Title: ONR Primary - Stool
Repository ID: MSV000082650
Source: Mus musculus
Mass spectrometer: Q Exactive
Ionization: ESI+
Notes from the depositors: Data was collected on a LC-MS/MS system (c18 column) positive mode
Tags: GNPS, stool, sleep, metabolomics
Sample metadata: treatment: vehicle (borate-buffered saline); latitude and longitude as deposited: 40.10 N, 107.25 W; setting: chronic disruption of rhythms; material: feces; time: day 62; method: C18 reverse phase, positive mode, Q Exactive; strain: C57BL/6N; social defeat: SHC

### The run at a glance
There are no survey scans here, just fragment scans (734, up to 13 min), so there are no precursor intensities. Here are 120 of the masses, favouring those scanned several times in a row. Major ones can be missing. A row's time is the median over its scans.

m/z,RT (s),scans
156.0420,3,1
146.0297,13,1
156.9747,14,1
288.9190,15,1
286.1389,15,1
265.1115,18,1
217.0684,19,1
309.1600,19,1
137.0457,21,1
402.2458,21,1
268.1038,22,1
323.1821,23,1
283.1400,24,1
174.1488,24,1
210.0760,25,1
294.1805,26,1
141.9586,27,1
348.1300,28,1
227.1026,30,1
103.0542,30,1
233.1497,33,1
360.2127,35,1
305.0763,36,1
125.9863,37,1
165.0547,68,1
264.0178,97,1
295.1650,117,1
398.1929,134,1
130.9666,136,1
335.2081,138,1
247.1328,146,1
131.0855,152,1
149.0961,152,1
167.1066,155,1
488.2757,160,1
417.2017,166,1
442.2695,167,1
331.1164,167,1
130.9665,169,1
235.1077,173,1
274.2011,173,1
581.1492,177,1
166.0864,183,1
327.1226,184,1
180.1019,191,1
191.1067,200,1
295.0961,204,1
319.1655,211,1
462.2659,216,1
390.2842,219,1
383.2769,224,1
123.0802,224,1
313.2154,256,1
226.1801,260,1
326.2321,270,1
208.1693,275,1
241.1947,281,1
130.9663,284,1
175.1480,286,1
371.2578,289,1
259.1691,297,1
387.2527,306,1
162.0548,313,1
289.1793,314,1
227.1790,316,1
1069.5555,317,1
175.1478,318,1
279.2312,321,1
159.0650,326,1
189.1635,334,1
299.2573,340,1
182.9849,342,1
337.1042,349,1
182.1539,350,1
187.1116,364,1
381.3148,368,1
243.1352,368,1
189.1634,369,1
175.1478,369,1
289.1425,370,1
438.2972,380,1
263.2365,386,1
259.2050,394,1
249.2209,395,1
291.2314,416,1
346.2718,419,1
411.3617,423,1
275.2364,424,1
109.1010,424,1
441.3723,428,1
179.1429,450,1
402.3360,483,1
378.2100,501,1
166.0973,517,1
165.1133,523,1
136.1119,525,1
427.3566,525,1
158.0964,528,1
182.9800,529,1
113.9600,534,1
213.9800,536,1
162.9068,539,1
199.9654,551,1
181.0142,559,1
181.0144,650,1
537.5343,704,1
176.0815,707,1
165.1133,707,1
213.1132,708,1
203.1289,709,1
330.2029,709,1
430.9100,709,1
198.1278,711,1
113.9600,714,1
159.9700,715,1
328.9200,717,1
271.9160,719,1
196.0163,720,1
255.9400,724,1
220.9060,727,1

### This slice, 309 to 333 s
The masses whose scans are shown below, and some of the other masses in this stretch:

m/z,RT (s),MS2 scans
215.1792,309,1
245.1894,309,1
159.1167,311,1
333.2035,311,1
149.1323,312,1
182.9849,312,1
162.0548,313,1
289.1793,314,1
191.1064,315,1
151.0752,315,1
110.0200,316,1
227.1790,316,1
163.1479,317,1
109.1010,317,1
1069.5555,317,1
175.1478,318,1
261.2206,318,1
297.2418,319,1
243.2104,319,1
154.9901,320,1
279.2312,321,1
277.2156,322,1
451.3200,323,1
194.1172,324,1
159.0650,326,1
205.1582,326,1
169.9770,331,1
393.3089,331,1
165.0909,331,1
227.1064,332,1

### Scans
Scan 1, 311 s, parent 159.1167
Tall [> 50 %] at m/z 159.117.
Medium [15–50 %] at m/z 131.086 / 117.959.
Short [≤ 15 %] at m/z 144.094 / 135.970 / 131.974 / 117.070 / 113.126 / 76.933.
Precursor loses C2H4 to 131.086, C3H6 to 117.070. Ion formula C12H15+; adduct and structure open. A better scan would help confirm this.

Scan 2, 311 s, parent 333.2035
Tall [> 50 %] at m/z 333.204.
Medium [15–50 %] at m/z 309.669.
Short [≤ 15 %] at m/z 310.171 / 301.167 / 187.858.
Best ion formula, uncertain: C18H30NaO4+. A better scan would help confirm this.

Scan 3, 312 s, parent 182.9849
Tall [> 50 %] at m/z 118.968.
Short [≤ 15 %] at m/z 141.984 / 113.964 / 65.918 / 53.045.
Likely inorganic or metal-containing ion. Estimated probability 0.65.

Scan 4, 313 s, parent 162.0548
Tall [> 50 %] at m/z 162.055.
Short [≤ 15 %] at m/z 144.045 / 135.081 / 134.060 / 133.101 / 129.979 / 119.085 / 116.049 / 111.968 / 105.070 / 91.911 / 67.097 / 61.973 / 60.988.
Precursor loses H2O to 144.045, CO to 134.060, CH2O2 to 116.049. C9H8NO2+; most likely C9H7NO2 as [M+H]+. No structure assigned.

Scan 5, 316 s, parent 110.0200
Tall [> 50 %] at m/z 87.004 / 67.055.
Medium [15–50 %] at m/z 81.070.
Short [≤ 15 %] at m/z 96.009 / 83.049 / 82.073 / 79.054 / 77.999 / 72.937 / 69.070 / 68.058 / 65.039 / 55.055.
Likely inorganic or metal-containing ion. A better scan would help confirm this. Estimated probability 0.90.

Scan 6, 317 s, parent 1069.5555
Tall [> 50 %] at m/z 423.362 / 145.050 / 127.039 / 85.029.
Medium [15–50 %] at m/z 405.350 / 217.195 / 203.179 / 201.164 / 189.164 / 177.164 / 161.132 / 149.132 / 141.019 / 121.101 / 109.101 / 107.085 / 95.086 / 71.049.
Likely Soyasaponin bg, CC1=C(O)C(=O)CC(OC2CC(C)(C)CC3C4=CCC5C6(C)CCC(OC7OC(C(=O)O)C(O)C(O)C7OC7OC(CO)C(O)C(O)C7OC7OC(C)C(O)C(O)C7O)C(C)(CO)C6CCC5(C)C4(C)CCC23C)O1 or a close isomer (C54H84O21, [M+H]+). Estimated probability 0.90.
Structure candidates, most likely first: Soyasaponin bg, CC1=C(O)C(=O)CC(OC2CC(C)(C)CC3C4=CCC5C6(C)CCC(OC7OC(C(=O)O)C(O)C(O)C7OC7OC(CO)C(O)C(O)C7OC7OC(C)C(O)C(O)C7O)C(C)(CO)C6CCC5(C)C4(C)CCC23C)O1 as [M+H]+ (0.21); Primulic acid, CC1OC(OC2C(OC3CCC4(C)C(CCC5(C)C4CC=C4C6CC(C)(C)CCC6(CO)C(O)CC45C)C3(C)C)OC(C(=O)O)C(OC3OC(COC4OC(CO)C(O)C(O)C4O)C(O)C(O)C3O)C2O)C(O)C(O)C1O as [M+H-2H2O]+ (0.03); not listed (0.76)

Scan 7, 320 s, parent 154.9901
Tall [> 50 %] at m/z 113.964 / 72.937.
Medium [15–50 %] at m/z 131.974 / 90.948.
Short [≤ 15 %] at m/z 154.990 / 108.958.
Likely inorganic or metal-containing ion. Estimated probability 0.80.

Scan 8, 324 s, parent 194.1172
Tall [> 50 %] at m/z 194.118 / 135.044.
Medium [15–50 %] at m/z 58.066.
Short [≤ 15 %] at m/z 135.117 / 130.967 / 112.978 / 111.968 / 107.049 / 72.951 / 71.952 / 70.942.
Precursor loses C3H9N to 135.044. [M]+ of C11H16NO2; best candidate, uncertain: (4-carboxyphenyl)methyl-trimethylazanium, C[N+](C)(C)Cc1ccc(C(=O)O)cc1. Estimated probability 0.57.
Structure candidates for C11H16NO2 [M]+, most likely first: (4-carboxyphenyl)methyl-trimethylazanium, C[N+](C)(C)Cc1ccc(C(=O)O)cc1 (0.57); (3-carboxyphenyl)methyl-trimethylazanium, C[N+](C)(C)Cc1cccc(C(=O)O)c1 (0.06); not listed (0.37)

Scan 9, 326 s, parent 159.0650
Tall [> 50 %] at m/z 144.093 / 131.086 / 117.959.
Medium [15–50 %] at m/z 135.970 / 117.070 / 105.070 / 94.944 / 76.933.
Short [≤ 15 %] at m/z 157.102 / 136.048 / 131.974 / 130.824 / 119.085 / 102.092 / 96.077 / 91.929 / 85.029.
Likely inorganic or metal-containing ion. A better scan would help confirm this. Estimated probability 0.78.

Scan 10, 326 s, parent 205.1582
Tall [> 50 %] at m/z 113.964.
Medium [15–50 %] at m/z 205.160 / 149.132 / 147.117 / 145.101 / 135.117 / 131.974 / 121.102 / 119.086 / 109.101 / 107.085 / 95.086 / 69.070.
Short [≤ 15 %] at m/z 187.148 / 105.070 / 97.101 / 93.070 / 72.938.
Precursor loses H2O to 187.148. Ion formula C14H21O+; adduct and structure open. Estimated probability 0.99.
Structure candidates for C14H20O [M+H]+, most likely first: 2-Benzylidene-1-heptanol, CCCCCC(=Cc1ccccc1)CO (0.12); not listed (0.88)

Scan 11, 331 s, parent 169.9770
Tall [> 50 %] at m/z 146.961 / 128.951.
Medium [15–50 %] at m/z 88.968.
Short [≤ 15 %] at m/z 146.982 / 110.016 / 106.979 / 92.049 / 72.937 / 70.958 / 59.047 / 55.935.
Likely inorganic or metal-containing ion. Estimated probability 0.80.

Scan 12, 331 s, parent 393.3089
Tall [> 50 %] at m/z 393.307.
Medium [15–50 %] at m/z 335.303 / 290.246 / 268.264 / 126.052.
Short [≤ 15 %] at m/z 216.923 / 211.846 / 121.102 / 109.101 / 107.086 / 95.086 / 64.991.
Likely Myristamidopropyl betaine, CCCCCCCCCCCCCC(=O)NCCC[N+](C)(C)CC(=O)[O-] or a close isomer (C21H42N2O3, [M+Na]+). Estimated probability 0.72. Likely class: Carboxylic acids and derivatives.

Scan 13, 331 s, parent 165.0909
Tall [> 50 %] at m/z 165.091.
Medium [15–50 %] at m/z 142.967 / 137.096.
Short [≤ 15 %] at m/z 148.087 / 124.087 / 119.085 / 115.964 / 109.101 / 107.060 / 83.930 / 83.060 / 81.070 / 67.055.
Precursor loses CO to 137.096, CH2O2 to 119.085. Ion formula C10H13O2+; adduct and structure open.

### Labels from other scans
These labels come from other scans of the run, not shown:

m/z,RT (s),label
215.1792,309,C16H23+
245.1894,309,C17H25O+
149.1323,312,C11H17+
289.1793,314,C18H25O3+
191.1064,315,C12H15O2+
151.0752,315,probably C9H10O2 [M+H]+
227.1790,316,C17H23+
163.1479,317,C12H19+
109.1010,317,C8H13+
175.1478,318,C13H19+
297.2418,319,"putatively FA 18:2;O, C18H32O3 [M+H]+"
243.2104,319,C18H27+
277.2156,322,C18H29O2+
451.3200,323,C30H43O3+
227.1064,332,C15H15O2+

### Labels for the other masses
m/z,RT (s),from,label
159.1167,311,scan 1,probably C12H15+
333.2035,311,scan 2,tentatively C18H30NaO4+
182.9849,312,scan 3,probably an inorganic or metal-containing ion
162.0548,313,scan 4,probably C9H7NO2 [M+H]+
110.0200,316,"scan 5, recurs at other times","probably an inorganic or metal-containing ion (perhaps background, or a peak's tail)"
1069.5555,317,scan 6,"likely Soyasaponin bg or an isomer, C54H84O21 [M+H]+"
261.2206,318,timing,probably [M+H-2H2O]+ of the molecule that gives 297.2418 (putatively FA 18:2;O)
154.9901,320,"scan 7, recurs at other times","probably an inorganic or metal-containing ion (perhaps background, or a peak's tail)"
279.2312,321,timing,probably [M+H-H2O]+ of the molecule that gives 297.2418 (putatively FA 18:2;O)
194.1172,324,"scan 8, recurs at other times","tentatively (4-carboxyphenyl)methyl-trimethylazanium, C11H16NO2 [M]+, usually a lab contaminant (perhaps background, or a peak's tail)"
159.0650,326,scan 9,probably an inorganic or metal-containing ion
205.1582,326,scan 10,C14H21O+
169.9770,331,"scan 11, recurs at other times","probably an inorganic or metal-containing ion (perhaps background, or a peak's tail)"
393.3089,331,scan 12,"likely Myristamidopropyl betaine or an isomer, C21H42N2O3 [M+Na]+, usually a lab contaminant"
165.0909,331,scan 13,probably C10H13O2+

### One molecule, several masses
- At 319 s, 3 masses probably come from one molecule, putatively FA 18:2;O (C18H32O3): 297.2418 [M+H]+, 279.2312 [M+H-H2O]+ and 261.2206 [M+H-2H2O]+.